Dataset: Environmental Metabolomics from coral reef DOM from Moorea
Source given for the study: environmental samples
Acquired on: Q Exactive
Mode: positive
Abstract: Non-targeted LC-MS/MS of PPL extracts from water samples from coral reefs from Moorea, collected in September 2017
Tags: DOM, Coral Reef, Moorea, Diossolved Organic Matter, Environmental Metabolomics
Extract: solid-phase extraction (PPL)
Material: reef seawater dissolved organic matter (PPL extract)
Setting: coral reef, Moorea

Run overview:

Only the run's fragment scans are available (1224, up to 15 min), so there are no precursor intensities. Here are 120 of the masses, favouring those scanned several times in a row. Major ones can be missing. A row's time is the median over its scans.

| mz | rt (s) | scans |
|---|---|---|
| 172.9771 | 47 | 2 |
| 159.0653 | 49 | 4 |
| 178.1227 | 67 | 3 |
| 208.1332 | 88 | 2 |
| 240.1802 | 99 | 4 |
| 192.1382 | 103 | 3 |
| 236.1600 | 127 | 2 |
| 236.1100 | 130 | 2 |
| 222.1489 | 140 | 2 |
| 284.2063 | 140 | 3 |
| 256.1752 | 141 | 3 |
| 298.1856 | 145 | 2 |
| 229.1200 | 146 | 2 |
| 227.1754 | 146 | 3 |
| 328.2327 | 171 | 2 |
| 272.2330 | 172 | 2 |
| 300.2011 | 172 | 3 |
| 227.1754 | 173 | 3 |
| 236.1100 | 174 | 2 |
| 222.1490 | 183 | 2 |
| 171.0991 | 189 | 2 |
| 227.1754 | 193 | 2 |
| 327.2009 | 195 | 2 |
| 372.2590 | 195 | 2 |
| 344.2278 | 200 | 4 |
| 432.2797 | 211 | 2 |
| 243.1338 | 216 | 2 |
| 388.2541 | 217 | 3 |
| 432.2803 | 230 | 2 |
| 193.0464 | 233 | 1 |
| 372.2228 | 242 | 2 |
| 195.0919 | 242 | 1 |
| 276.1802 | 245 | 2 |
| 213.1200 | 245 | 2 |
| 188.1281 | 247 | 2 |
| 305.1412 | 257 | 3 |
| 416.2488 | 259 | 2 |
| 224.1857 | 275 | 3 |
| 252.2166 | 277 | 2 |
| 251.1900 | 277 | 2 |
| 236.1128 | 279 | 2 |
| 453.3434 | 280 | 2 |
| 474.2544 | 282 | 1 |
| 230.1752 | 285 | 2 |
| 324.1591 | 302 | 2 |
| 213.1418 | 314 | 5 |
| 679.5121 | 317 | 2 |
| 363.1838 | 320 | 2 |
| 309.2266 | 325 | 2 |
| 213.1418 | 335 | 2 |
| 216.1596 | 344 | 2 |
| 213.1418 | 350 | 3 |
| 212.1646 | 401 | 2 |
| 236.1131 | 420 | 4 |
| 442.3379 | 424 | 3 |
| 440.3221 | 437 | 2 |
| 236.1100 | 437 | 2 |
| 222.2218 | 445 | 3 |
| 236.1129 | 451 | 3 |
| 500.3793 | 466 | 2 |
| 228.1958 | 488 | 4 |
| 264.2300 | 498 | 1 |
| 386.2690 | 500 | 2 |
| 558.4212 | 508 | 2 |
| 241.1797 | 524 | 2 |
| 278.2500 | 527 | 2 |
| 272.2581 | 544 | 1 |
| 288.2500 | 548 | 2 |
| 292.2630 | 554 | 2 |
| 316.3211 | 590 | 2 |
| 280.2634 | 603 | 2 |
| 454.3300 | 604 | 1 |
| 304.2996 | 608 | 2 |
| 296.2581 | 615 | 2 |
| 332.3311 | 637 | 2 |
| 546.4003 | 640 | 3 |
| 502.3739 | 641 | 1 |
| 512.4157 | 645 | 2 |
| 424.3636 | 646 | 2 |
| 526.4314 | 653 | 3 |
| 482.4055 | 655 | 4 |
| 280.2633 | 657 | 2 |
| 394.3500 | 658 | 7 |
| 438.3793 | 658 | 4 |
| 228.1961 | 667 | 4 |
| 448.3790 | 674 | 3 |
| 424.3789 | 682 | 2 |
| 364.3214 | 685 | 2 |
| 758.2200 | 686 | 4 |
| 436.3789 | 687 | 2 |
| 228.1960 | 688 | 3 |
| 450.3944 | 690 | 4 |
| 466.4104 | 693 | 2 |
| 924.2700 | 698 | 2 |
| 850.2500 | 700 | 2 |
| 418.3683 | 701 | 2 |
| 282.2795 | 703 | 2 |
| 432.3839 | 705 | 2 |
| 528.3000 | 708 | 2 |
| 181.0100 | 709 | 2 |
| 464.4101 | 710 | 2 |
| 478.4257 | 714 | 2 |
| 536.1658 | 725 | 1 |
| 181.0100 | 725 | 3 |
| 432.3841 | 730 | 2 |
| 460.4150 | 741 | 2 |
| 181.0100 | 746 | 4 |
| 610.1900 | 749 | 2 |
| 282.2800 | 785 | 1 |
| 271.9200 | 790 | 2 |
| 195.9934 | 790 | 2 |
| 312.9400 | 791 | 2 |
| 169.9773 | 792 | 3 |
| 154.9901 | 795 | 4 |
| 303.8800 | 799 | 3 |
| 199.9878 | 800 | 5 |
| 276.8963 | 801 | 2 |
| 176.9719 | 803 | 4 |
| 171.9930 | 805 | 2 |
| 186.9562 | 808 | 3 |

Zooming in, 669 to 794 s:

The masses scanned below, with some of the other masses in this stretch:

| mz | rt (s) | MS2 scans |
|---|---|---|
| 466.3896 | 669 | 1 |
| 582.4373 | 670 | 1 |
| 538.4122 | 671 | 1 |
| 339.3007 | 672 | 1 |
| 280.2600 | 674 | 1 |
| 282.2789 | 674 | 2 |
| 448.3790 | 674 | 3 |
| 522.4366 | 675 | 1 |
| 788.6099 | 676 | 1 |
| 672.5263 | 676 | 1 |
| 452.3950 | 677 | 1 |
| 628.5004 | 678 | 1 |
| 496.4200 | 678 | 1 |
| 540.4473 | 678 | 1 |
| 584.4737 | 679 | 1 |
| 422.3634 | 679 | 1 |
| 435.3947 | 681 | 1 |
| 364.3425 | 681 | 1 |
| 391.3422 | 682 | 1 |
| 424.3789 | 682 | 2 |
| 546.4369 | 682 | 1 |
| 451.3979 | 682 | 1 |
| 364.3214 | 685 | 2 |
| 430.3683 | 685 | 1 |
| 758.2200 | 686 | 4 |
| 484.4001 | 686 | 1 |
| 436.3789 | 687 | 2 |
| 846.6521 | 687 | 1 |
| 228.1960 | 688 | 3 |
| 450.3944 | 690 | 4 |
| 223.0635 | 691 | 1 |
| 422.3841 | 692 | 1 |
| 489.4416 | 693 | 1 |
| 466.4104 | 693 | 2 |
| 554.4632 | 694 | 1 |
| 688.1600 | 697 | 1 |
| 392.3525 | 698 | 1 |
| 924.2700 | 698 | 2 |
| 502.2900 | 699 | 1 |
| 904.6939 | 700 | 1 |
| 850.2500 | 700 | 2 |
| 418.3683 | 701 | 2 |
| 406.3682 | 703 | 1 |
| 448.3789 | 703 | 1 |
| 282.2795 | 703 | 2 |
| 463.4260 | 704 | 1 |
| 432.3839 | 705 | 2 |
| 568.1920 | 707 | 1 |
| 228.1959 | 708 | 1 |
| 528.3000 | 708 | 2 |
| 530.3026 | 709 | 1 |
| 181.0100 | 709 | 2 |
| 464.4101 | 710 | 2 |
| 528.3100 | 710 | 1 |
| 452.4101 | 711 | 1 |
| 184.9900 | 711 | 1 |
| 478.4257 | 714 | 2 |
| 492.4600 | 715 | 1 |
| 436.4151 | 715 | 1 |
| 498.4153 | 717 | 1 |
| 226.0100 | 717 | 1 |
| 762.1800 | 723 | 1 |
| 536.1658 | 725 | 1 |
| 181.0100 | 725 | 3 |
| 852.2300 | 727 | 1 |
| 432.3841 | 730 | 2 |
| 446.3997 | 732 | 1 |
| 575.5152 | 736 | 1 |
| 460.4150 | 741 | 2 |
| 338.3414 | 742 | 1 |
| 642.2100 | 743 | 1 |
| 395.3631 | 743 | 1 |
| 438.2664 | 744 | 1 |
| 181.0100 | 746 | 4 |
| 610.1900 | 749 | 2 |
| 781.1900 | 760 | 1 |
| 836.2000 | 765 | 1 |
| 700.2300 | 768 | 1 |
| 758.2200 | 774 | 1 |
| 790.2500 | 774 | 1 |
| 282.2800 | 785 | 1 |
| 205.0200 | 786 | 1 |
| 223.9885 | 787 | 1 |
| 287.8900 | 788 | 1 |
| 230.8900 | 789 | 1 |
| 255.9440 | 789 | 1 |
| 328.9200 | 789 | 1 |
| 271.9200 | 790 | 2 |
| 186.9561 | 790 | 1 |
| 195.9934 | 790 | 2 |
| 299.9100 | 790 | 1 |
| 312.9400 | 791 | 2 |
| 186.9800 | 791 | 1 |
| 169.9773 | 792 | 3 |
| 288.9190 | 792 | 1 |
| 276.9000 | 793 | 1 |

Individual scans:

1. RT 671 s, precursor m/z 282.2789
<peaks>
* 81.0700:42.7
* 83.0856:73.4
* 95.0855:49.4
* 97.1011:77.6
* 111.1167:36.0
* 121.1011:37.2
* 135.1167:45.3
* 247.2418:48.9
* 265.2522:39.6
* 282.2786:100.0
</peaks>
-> A weak lead: FA 18:1 amide, C18H35NO, [M+H]+.
Annotated peaks:
  282.2786 C18H36NO+ precursor
  265.2522 C18H33O+ loss of NH3
  247.2418 C18H31+ loss of H2O + NH3
  135.1167 C10H15+
  121.1011 C9H13+
  111.1167 C8H15+
  97.1011 C7H13+
  95.0855 C7H11+
  83.0856 C6H11+
  81.0700 C6H9+

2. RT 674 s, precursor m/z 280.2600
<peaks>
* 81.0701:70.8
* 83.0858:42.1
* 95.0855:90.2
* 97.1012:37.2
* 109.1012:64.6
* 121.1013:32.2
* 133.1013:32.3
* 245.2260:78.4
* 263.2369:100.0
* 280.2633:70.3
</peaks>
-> Not annotated.

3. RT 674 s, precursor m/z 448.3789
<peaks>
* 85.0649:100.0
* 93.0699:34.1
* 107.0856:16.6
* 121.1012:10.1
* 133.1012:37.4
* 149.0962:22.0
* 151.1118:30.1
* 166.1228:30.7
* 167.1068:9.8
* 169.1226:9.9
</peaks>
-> The ion is C28H50NO3+.
Annotated peaks:
  169.1226 C10H17O2+
  167.1068 C10H15O2+
  166.1228 C10H16NO+
  151.1118 C10H15O+
  149.0962 C10H13O+
  133.1012 C10H13+
  121.1012 C9H13+
  107.0856 C8H11+
  93.0699 C7H9+
  85.0649 C5H9O+

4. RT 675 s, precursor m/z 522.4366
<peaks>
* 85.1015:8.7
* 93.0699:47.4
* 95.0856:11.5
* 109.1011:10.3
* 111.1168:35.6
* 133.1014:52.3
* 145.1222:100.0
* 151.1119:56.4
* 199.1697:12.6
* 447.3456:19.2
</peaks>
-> Likely formula C28H56O7 ([M+NH4]+, ion C28H60NO7+). A better scan would help confirm this.
Annotated peaks:
  199.1697 C12H23O2+
  151.1119 C10H15O+
  145.1222 C8H17O2+
  133.1014 C10H13+
  111.1168 C8H15+
  109.1011 C8H13+
  95.0856 C7H11+
  93.0699 C7H9+
  85.1015 C6H13+

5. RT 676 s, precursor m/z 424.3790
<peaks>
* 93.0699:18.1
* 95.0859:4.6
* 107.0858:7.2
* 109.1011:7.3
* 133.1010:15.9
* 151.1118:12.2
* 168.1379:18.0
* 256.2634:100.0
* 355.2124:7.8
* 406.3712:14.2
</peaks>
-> The ion is C26H50NO3+.
Annotated peaks:
  256.2634 C16H34NO+
  168.1379 C10H18NO+
  151.1118 C10H15O+
  133.1010 C10H13+
  109.1011 C8H13+
  107.0858 C8H11+
  95.0859 C7H11+
  93.0699 C7H9+

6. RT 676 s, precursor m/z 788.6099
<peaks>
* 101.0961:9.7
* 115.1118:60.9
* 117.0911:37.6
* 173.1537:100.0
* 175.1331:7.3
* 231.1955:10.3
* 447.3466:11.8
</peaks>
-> Likely formula C40H82O13 ([M+NH4]+, ion C40H86NO13+). Class: Organooxygen compounds.
Annotated peaks:
  231.1955 C13H27O3+
  175.1331 C9H19O3+
  173.1537 C10H21O2+
  117.0911 C6H13O2+
  115.1118 C7H15O+
  101.0961 C6H13O+
Chance of each structure for C40H82O13 [M+NH4]+:
  CCCCOCC(C)OCC(C)OCC(C)OCC(C)OCC(C)OCC(C)OCC(C)OCC(C)OCC(C)OCC(C)OCC(C)OCC(C)O (49%)
  CCCCOC(C)COC(C)COC(C)COC(C)COC(C)COC(C)COC(C)COC(C)COC(C)COC(C)COC(C)COC(C)CO (15%)
  not listed (36%)

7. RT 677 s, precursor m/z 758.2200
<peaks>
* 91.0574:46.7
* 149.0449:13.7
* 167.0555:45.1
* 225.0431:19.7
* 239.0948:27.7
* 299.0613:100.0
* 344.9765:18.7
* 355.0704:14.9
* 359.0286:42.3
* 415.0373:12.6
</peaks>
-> Reads as siloxane background ion.

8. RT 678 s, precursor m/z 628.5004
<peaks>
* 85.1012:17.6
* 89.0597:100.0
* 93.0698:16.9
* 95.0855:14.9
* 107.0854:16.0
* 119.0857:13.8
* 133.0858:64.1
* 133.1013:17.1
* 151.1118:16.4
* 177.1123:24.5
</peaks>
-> Likely formula C32H66O10 ([M+NH4]+, ion C32H70NO10+). A better scan would help confirm this.
Annotated peaks:
  177.1123 C8H17O4+
  151.1118 C10H15O+
  133.1013 C10H13+
  133.0858 C6H13O3+
  119.0857 C9H11+
  107.0854 C8H11+
  95.0855 C7H11+
  93.0698 C7H9+
  89.0597 C4H9O2+
  85.1012 C6H13+
Chance of each structure for C32H66O10 [M+NH4]+:
  CCCCCCCCCCCCCCOCCOCCOCCOCCOCCOCCOCCOCCOCCO (28%)
  CCCCCCCCOCCOCCOCCOCCOCCOCCOCCOCCOCCOCCCCCC (8%)
  CCCCCCCOCCOCCOCCOCCOCCOCCOCCOCCOCCOCCCCCCC (7%)
  not listed (57%)

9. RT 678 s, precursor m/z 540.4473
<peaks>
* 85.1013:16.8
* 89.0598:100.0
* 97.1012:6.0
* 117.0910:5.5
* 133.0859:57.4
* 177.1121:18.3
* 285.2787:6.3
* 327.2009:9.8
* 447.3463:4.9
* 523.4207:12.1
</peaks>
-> Tentatively CCCCCCCCCCCCCCOCCOCCOCCOCCOCCOCCOCCO or a related isomer (C28H58O8, [M+NH4]+). Class: Organooxygen compounds.
Annotated peaks:
  523.4207 C28H59O8+ loss of NH3
  327.2009 C14H31O8+
  285.2787 C18H37O2+
  117.0910 C6H13O2+
  97.1012 C7H13+
  85.1013 C6H13+

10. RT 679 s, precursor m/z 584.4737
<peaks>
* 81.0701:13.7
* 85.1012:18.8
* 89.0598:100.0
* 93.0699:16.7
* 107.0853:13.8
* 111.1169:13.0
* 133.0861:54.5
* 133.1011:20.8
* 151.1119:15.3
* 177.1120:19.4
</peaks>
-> Best ion formula, uncertain: C30H66NO9+. A better scan would help confirm this.
Annotated peaks:
  177.1120 C8H17O4+
  151.1119 C10H15O+
  133.1011 C10H13+
  133.0861 C6H13O3+
  111.1169 C8H15+
  107.0853 C8H11+
  93.0699 C7H9+
  89.0598 C4H9O2+
  85.1012 C6H13+
  81.0701 C6H9+
Chance of each structure for C30H62O9 [M+NH4]+:
  CCCCCCCCCCCCCCOCCOCCOCCOCCOCCOCCOCCOCCO (28%)
  CCCCCCCCOCCOCCOCCOCCOCCOCCOCCOCCOCCCCCC (4%)
  not listed (68%)

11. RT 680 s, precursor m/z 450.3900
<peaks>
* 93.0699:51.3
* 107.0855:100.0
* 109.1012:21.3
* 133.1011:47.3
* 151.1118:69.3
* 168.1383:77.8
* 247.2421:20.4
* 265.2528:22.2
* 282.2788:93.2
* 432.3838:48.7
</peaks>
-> By mass alone: 168.1383 C10H18NO+, 151.1118 C10H15O+, 133.1011 C10H13+, 109.1012 C8H13+, 107.0855 C8H11+, 93.0699 C7H9+.

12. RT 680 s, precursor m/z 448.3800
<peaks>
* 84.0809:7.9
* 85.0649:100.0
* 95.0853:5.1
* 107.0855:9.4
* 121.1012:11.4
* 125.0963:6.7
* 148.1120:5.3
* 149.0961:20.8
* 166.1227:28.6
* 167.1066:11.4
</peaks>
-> The ion is C28H50NO3+.
Annotated peaks:
  167.1066 C10H15O2+
  166.1227 C10H16NO+
  149.0961 C10H13O+
  148.1120 C10H14N+
  125.0963 C8H13O+
  121.1012 C9H13+
  107.0855 C8H11+
  95.0853 C7H11+
  85.0649 C5H9O+
  84.0809 C5H10N+

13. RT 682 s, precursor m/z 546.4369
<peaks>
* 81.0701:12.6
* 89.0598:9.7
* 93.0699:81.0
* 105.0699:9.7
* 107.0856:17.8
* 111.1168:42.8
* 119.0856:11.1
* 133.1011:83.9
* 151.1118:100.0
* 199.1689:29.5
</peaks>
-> Best ion formula, uncertain: C30H60NO7+.
Annotated peaks:
  199.1689 C12H23O2+
  151.1118 C10H15O+
  133.1011 C10H13+
  119.0856 C9H11+
  111.1168 C8H15+
  107.0856 C8H11+
  105.0699 C8H9+
  93.0699 C7H9+
  81.0701 C6H9+

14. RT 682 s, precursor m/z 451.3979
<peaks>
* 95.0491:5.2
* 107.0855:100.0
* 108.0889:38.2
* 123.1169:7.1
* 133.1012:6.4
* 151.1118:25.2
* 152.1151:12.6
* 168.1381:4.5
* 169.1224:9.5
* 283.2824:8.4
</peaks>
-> The ion is C28H52NO3+. The selected precursor is its M+1 isotope peak.

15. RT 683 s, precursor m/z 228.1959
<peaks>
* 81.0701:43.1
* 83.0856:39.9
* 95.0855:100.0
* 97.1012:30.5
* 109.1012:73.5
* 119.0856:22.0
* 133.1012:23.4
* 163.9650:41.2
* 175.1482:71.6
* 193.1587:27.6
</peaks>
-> The ion is C13H26NO2+. Class: Fatty Acyls.
Annotated peaks:
  193.1587 C13H21O+ loss of H2O + NH3
  175.1482 C13H19+ loss of 2 H2O + NH3
  133.1012 C10H13+
  119.0856 C9H11+
  109.1012 C8H13+
  97.1012 C7H13+
  95.0855 C7H11+
  83.0856 C6H11+
  81.0701 C6H9+

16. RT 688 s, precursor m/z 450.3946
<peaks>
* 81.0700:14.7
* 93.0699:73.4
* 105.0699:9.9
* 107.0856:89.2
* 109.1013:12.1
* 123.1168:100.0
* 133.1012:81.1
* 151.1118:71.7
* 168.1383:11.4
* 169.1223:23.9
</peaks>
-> The ion is C28H52NO3+.
Annotated peaks:
  169.1223 C10H17O2+
  168.1383 C10H18NO+
  151.1118 C10H15O+
  133.1012 C10H13+
  123.1168 C9H15+
  109.1013 C8H13+
  107.0856 C8H11+
  105.0699 C8H9+
  93.0699 C7H9+
  81.0700 C6H9+

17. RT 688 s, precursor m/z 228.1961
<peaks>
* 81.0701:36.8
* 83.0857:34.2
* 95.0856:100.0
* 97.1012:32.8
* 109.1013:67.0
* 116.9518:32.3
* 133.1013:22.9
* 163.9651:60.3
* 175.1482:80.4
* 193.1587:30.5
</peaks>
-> The ion is C13H26NO2+.
Annotated peaks:
  193.1587 C13H21O+ loss of H2O + NH3
  175.1482 C13H19+ loss of 2 H2O + NH3
  133.1013 C10H13+
  109.1013 C8H13+
  97.1012 C7H13+
  95.0856 C7H11+
  83.0857 C6H11+
  81.0701 C6H9+

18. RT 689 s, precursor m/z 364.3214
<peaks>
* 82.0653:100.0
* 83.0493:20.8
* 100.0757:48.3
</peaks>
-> The ion is C23H42NO2+.
Annotated peaks:
  100.0757 C5H10NO+
  83.0493 C5H7O+
  82.0653 C5H8N+

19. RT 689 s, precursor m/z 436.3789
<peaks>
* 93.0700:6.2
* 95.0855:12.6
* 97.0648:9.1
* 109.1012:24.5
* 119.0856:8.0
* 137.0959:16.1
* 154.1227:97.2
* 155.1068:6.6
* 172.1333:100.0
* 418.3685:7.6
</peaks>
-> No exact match. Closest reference: FA 18:1 amide of gamma-aminobutyric acid ([M+H]+ 368.3159), shifted by +68.0626 (+C5H8). So [M+H]+ of C27H49NO3. The formula is firmer than the structure.
Annotated peaks:
  172.1333 C9H18NO2+
  155.1068 C9H15O2+
  154.1227 C9H16NO+
  137.0959 C9H13O+
  109.1012 C8H13+
  95.0855 C7H11+
  93.0700 C7H9+

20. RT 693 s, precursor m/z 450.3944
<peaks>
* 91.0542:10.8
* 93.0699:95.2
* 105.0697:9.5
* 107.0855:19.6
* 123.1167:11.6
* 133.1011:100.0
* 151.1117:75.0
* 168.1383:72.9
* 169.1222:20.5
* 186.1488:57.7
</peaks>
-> The ion is C28H52NO3+.
Annotated peaks:
  186.1488 C10H20NO2+
  169.1222 C10H17O2+
  168.1383 C10H18NO+
  151.1117 C10H15O+
  133.1011 C10H13+
  123.1167 C9H15+
  107.0855 C8H11+
  105.0697 C8H9+
  93.0699 C7H9+
  91.0542 C7H7+

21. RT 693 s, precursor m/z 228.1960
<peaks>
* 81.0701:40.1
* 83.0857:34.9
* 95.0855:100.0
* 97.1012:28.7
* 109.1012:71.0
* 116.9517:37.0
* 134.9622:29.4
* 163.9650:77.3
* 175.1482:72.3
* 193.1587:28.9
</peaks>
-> The ion is C13H26NO2+.
Annotated peaks:
  193.1587 C13H21O+ loss of H2O + NH3
  175.1482 C13H19+ loss of 2 H2O + NH3
  109.1012 C8H13+
  97.1012 C7H13+
  95.0855 C7H11+
  83.0857 C6H11+
  81.0701 C6H9+

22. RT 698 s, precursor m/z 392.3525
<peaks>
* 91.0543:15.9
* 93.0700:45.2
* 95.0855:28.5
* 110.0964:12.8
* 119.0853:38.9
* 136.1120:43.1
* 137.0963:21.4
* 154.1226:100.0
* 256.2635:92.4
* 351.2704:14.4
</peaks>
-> The ion is C25H46NO2+.
Annotated peaks:
  256.2635 C16H34NO+
  154.1226 C9H16NO+
  137.0963 C9H13O+
  136.1120 C9H14N+
  119.0853 C9H11+
  110.0964 C7H12N+
  95.0855 C7H11+
  93.0700 C7H9+
  91.0543 C7H7+

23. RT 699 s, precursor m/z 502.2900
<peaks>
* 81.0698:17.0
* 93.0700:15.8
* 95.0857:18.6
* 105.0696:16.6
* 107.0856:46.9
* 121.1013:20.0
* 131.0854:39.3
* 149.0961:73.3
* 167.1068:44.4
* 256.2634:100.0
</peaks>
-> By mass alone: 149.0961 C10H13O+, 131.0854 C10H11+, 121.1013 C9H13+, 107.0856 C8H11+, 105.0696 C8H9+, 95.0857 C7H11+, 93.0700 C7H9+, 81.0698 C6H9+.

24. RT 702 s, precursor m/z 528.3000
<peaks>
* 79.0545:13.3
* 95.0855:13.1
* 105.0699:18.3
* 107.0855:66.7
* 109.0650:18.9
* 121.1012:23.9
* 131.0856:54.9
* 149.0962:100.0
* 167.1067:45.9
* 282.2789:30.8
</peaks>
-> Tentative formulas, best first: C27H46NO7S+ 0.53; C23H46NO12+ 0.10. If right, neutral C27H45NO7S, [M+H]+. Under C27H46NO7S+: peaks explained: 282.2789 C18H36NO+, 167.1067 C10H15O2+, 149.0962 C10H13O+, 131.0856 C10H11+, 121.1012 C9H13+, 109.0650 C7H9O+, 107.0855 C8H11+, 105.0699 C8H9+, 95.0855 C7H11+, 79.0545 C6H7+.

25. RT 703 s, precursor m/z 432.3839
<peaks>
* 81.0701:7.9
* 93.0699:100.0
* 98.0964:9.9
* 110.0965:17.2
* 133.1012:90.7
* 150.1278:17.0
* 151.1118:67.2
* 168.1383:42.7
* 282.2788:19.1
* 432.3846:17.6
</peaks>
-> Likely formula C28H49NO2 ([M+H]+, ion C28H50NO2+).
Annotated peaks:
  432.3846 C28H50NO2+ precursor
  282.2788 C18H36NO+
  168.1383 C10H18NO+
  151.1118 C10H15O+
  150.1278 C10H16N+
  133.1012 C10H13+
  110.0965 C7H12N+
  98.0964 C6H12N+
  93.0699 C7H9+
  81.0701 C6H9+

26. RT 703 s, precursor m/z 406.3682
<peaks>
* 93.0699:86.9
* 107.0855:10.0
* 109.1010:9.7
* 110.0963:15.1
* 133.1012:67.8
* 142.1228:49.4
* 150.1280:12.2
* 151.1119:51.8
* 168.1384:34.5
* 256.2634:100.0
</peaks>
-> The ion is C26H48NO2+.
Annotated peaks:
  256.2634 C16H34NO+
  168.1384 C10H18NO+
  151.1119 C10H15O+
  150.1280 C10H16N+
  142.1228 C8H16NO+
  133.1012 C10H13+
  110.0963 C7H12N+
  109.1010 C8H13+
  107.0855 C8H11+
  93.0699 C7H9+

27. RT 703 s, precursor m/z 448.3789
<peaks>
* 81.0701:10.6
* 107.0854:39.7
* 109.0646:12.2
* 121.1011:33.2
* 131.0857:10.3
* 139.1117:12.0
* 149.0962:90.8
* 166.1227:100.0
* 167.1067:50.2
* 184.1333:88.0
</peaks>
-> Best ion formula, uncertain: C28H50NO3+.
Annotated peaks:
  184.1333 C10H18NO2+
  167.1067 C10H15O2+
  166.1227 C10H16NO+
  149.0962 C10H13O+
  139.1117 C9H15O+
  131.0857 C10H11+
  121.1011 C9H13+
  109.0646 C7H9O+
  107.0854 C8H11+
  81.0701 C6H9+

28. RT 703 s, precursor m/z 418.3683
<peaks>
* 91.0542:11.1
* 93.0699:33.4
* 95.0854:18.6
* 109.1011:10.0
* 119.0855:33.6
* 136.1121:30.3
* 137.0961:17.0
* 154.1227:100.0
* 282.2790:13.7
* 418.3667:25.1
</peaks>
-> Best ion formula, uncertain: C27H48NO2+.
Annotated peaks:
  418.3667 C27H48NO2+ precursor
  282.2790 C18H36NO+
  154.1227 C9H16NO+
  137.0961 C9H13O+
  136.1121 C9H14N+
  119.0855 C9H11+
  109.1011 C8H13+
  95.0854 C7H11+
  93.0699 C7H9+
  91.0542 C7H7+

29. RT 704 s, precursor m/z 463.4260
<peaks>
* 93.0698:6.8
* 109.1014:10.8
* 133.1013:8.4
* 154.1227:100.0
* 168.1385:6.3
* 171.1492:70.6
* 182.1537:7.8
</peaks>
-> Likely formula C29H54N2O2 ([M+H]+, ion C29H55N2O2+).
Annotated peaks:
  182.1537 C11H20NO+
  171.1492 C9H19N2O+
  168.1385 C10H18NO+
  154.1227 C9H16NO+
  133.1013 C10H13+
  109.1014 C8H13+
  93.0698 C7H9+

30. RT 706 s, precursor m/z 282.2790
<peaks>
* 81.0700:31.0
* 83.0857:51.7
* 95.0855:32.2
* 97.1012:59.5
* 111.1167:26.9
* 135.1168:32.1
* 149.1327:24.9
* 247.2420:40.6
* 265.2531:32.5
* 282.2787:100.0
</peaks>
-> The ion is C18H36NO+. Class: Fatty Acyls.
Annotated peaks:
  282.2787 C18H36NO+ precursor
  265.2531 C18H33O+ loss of NH3
  247.2420 C18H31+ loss of H2O + NH3
  149.1327 C11H17+
  135.1168 C10H15+
  111.1167 C8H15+
  97.1012 C7H13+
  95.0855 C7H11+
  83.0857 C6H11+
  81.0700 C6H9+

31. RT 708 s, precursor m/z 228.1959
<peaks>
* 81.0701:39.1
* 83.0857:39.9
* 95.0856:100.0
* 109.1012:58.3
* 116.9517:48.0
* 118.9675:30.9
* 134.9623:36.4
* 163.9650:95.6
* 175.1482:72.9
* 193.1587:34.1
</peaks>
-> The ion is C13H26NO2+.
Annotated peaks:
  193.1587 C13H21O+ loss of H2O + NH3
  175.1482 C13H19+ loss of 2 H2O + NH3
  109.1012 C8H13+
  95.0856 C7H11+
  83.0857 C6H11+
  81.0701 C6H9+

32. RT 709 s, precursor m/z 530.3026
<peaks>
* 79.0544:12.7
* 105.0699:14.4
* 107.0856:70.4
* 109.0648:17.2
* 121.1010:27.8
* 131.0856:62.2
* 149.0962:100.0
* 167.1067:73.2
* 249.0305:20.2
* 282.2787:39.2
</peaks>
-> By mass alone: 149.0962 C10H13O+, 131.0856 C10H11+, 121.1010 C9H13+, 109.0648 C7H9O+, 107.0856 C8H11+, 105.0699 C8H9+, 79.0544 C6H7+. Tentative formulas, best first: C30H45NO5P+ 0.23.

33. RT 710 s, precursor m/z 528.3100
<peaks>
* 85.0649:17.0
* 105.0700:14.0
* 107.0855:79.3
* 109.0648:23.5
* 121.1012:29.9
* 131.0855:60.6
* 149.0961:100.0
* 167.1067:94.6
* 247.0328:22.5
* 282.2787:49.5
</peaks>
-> By mass alone: 149.0961 C10H13O+, 131.0855 C10H11+, 121.1012 C9H13+, 109.0648 C7H9O+, 107.0855 C8H11+, 105.0700 C8H9+, 85.0649 C5H9O+. Tentative formulas, best first: C26H46N3O6S+ 0.50; C34H42NO4+ 0.38; C27H47NO7P+ 0.12.

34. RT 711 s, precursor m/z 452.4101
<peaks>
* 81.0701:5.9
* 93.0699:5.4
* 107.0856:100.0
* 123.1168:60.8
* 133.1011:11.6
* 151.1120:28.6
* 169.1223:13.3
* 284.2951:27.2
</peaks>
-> Best ion formula, uncertain: C28H54NO3+.
Annotated peaks:
  284.2951 C18H38NO+
  169.1223 C10H17O2+
  151.1120 C10H15O+
  133.1011 C10H13+
  123.1168 C9H15+
  107.0856 C8H11+
  93.0699 C7H9+
  81.0701 C6H9+

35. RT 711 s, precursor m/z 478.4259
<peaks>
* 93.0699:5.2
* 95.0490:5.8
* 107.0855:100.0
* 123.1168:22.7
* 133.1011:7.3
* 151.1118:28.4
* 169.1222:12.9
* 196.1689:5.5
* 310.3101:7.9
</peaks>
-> The ion is C30H56NO3+.
Annotated peaks:
  310.3101 C20H40NO+
  196.1689 C12H22NO+
  169.1222 C10H17O2+
  151.1118 C10H15O+
  133.1011 C10H13+
  123.1168 C9H15+
  107.0855 C8H11+
  95.0490 C6H7O+
  93.0699 C7H9+

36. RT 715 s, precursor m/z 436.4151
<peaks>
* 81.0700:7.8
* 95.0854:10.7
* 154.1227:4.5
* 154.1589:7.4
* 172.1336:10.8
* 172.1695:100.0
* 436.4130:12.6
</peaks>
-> The ion is C28H54NO2+.
Annotated peaks:
  436.4130 C28H54NO2+ precursor
  172.1695 C10H22NO+
  172.1336 C9H18NO2+
  154.1589 C10H20N+
  154.1227 C9H16NO+
  95.0854 C7H11+
  81.0700 C6H9+

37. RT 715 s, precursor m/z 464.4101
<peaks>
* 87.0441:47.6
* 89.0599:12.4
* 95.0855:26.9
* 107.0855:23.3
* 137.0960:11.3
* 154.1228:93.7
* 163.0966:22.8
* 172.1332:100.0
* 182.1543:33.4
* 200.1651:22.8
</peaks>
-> Likely formula C29H53NO3 ([M+H]+, ion C29H54NO3+). Class: Carboxylic acids and derivatives.
Annotated peaks:
  200.1651 C11H22NO2+
  182.1543 C11H20NO+
  172.1332 C9H18NO2+
  154.1228 C9H16NO+
  137.0960 C9H13O+
  107.0855 C8H11+
  95.0855 C7H11+
  87.0441 C4H7O2+

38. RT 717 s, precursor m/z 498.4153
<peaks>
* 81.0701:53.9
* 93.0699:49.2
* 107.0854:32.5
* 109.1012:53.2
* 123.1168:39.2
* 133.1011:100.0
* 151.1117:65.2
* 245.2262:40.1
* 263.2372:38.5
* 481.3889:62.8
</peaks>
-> Likely formula C29H52O5 ([M+NH4]+, ion C29H56NO5+).
Annotated peaks:
  481.3889 C29H53O5+ loss of NH3
  263.2372 C18H31O+
  245.2262 C18H29+
  151.1117 C10H15O+
  133.1011 C10H13+
  123.1168 C9H15+
  109.1012 C8H13+
  107.0854 C8H11+
  93.0699 C7H9+
  81.0701 C6H9+

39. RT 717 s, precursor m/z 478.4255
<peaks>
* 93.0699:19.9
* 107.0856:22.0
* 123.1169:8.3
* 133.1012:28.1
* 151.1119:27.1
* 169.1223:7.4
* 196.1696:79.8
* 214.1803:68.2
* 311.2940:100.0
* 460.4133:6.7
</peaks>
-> Best ion formula, uncertain: C30H56NO3+.
Annotated peaks:
  460.4133 C30H54NO2+ loss of H2O
  311.2940 C20H39O2+
  214.1803 C12H24NO2+
  196.1696 C12H22NO+
  169.1223 C10H17O2+
  151.1119 C10H15O+
  133.1012 C10H13+
  123.1169 C9H15+
  107.0856 C8H11+
  93.0699 C7H9+

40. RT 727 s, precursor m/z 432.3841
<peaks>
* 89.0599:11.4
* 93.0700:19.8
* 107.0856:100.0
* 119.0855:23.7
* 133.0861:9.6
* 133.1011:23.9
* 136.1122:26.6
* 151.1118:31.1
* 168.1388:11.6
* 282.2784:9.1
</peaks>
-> The ion is C28H50NO2+.
Annotated peaks:
  282.2784 C18H36NO+
  168.1388 C10H18NO+
  151.1118 C10H15O+
  136.1122 C9H14N+
  133.1011 C10H13+
  119.0855 C9H11+
  107.0856 C8H11+
  93.0700 C7H9+

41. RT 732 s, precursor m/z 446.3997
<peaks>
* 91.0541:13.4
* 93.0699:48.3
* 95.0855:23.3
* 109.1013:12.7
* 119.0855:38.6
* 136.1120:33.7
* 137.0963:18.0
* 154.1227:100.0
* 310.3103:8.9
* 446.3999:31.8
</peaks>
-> The ion is C29H52NO2+.
Annotated peaks:
  446.3999 C29H52NO2+ precursor
  310.3103 C20H40NO+
  154.1227 C9H16NO+
  137.0963 C9H13O+
  136.1120 C9H14N+
  119.0855 C9H11+
  109.1013 C8H13+
  95.0855 C7H11+
  93.0699 C7H9+
  91.0541 C7H7+

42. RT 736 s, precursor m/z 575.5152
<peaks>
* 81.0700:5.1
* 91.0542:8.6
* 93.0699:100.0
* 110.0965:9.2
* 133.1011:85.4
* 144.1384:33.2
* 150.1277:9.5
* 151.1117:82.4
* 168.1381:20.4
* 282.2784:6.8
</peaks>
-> Tentative formulas, best first: C36H67N2O3+ 0.64. If right, neutral C36H66N2O3, [M+H]+. Under C36H67N2O3+: fragments: 282.2784 C18H36NO+, 168.1381 C10H18NO+, 151.1117 C10H15O+, 150.1277 C10H16N+, 144.1384 C8H18NO+, 133.1011 C10H13+, 110.0965 C7H12N+, 93.0699 C7H9+, 91.0542 C7H7+, 81.0700 C6H9+.

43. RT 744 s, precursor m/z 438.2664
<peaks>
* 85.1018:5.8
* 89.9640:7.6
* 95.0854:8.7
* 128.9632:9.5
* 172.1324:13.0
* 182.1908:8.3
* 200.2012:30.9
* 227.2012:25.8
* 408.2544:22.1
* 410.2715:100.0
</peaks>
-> Losses from the precursor: CO to 410.2715. By mass alone: 95.0854 C7H11+, 85.1018 C6H13+.

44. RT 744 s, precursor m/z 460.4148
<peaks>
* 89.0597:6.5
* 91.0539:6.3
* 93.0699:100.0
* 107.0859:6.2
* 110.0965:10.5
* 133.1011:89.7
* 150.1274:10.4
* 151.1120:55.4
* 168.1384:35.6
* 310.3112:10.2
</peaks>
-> The ion is C30H54NO2+.
Annotated peaks:
  310.3112 C20H40NO+
  168.1384 C10H18NO+
  151.1120 C10H15O+
  150.1274 C10H16N+
  133.1011 C10H13+
  110.0965 C7H12N+
  107.0859 C8H11+
  93.0699 C7H9+
  91.0539 C7H7+

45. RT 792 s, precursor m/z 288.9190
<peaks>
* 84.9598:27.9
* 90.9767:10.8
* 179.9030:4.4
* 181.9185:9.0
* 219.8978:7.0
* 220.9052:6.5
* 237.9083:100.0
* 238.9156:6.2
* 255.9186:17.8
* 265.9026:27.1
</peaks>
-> Reads as inorganic or metal-containing ion.

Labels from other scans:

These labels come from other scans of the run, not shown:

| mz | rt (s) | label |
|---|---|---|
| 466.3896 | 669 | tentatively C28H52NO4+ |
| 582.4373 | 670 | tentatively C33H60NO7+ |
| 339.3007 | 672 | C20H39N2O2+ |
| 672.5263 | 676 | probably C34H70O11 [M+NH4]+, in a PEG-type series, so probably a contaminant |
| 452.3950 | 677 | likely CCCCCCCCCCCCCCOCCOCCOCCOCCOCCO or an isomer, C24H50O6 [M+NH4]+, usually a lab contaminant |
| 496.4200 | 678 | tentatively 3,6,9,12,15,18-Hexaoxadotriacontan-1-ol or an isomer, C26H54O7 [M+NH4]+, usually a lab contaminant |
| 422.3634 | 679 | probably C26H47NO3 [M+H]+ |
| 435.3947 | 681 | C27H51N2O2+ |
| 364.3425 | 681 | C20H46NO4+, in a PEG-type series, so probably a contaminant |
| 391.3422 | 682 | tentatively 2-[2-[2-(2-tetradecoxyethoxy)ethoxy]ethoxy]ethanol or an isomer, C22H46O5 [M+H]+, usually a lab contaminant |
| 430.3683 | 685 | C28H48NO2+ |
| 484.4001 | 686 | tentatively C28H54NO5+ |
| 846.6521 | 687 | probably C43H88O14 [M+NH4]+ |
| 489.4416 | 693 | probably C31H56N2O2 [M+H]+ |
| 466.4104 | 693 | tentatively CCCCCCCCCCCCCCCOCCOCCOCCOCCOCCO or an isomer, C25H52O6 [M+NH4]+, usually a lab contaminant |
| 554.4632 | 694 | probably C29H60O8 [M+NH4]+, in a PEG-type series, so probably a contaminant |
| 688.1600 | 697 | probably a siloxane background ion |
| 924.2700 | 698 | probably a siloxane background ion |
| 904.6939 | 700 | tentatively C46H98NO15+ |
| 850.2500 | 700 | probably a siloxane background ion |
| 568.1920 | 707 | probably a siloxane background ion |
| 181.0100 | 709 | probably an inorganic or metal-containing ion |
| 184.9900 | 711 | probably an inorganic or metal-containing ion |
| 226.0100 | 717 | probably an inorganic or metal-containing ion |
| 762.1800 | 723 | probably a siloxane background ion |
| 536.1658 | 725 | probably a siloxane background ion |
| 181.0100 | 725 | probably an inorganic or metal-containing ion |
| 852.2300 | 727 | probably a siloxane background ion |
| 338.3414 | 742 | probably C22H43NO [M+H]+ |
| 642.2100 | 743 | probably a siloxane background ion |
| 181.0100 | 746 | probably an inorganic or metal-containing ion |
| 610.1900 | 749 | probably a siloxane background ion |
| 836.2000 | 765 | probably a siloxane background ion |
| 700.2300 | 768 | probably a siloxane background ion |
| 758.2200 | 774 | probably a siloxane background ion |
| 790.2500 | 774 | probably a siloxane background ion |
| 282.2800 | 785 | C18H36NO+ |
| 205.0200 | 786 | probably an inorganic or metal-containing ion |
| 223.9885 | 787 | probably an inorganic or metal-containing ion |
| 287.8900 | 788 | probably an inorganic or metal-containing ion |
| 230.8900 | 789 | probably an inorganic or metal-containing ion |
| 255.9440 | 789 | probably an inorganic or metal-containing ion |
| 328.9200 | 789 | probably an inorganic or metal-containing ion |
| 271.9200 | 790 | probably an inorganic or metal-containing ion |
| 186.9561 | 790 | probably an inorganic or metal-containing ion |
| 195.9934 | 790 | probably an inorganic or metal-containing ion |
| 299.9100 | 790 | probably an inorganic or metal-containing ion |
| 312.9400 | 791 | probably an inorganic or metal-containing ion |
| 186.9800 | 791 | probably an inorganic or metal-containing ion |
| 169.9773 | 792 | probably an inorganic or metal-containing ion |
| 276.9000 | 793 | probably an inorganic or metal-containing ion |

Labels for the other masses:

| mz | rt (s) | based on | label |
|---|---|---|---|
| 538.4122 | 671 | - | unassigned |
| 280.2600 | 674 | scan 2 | unassigned |
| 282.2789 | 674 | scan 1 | tentatively FA 18:1 amide, C18H35NO [M+H]+, usually a lab contaminant |
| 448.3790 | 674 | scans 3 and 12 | C28H50NO3+ |
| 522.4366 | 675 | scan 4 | probably C28H56O7 [M+NH4]+ |
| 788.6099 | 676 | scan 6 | probably C40H82O13 [M+NH4]+ |
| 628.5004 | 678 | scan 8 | probably C32H66O10 [M+NH4]+, in a PEG-type series, so probably a contaminant |
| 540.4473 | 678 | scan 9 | tentatively CCCCCCCCCCCCCCOCCOCCOCCOCCOCCOCCOCCO or an isomer, C28H58O8 [M+NH4]+, usually a lab contaminant |
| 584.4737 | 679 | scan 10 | tentatively C30H66NO9+, in a PEG-type series, so probably a contaminant |
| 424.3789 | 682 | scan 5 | C26H50NO3+ |
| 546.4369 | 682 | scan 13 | tentatively C30H60NO7+ |
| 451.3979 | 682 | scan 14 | perhaps an isotope peak of C28H52NO3+ |
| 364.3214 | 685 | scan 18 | C23H42NO2+ |
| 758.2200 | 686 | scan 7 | probably a siloxane background ion |
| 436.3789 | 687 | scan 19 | probably C27H49NO3 [M+H]+ |
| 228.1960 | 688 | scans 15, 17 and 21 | C13H26NO2+ |
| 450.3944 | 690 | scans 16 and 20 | C28H52NO3+ |
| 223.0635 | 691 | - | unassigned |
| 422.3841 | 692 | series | probably an ethoxylated polymer, one of a series 44.026 Da apart in neutral mass |
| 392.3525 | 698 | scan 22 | C25H46NO2+ |
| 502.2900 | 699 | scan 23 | unassigned |
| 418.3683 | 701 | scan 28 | tentatively C27H48NO2+ |
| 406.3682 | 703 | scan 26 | C26H48NO2+ |
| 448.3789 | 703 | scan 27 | tentatively C28H50NO3+ |
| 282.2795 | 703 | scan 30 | C18H36NO+ |
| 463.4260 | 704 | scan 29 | probably C29H54N2O2 [M+H]+ |
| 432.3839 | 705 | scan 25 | probably C28H49NO2 [M+H]+ |
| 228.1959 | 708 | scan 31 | C13H26NO2+ |
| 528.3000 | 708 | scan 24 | unassigned |
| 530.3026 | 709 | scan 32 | unassigned |
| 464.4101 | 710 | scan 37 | probably C29H53NO3 [M+H]+ |
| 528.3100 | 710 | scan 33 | unassigned |
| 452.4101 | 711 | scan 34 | tentatively C28H54NO3+ |
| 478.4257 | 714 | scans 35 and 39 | C30H56NO3+ |
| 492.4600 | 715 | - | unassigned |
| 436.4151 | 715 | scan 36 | C28H54NO2+ |
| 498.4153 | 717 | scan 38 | probably C29H52O5 [M+NH4]+ |
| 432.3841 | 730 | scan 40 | C28H50NO2+ |
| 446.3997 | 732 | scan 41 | C29H52NO2+ |
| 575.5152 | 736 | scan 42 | unassigned |
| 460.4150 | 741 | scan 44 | C30H54NO2+ |
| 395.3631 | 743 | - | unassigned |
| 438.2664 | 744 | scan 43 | unassigned |
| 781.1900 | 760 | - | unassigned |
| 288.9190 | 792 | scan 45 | probably an inorganic or metal-containing ion |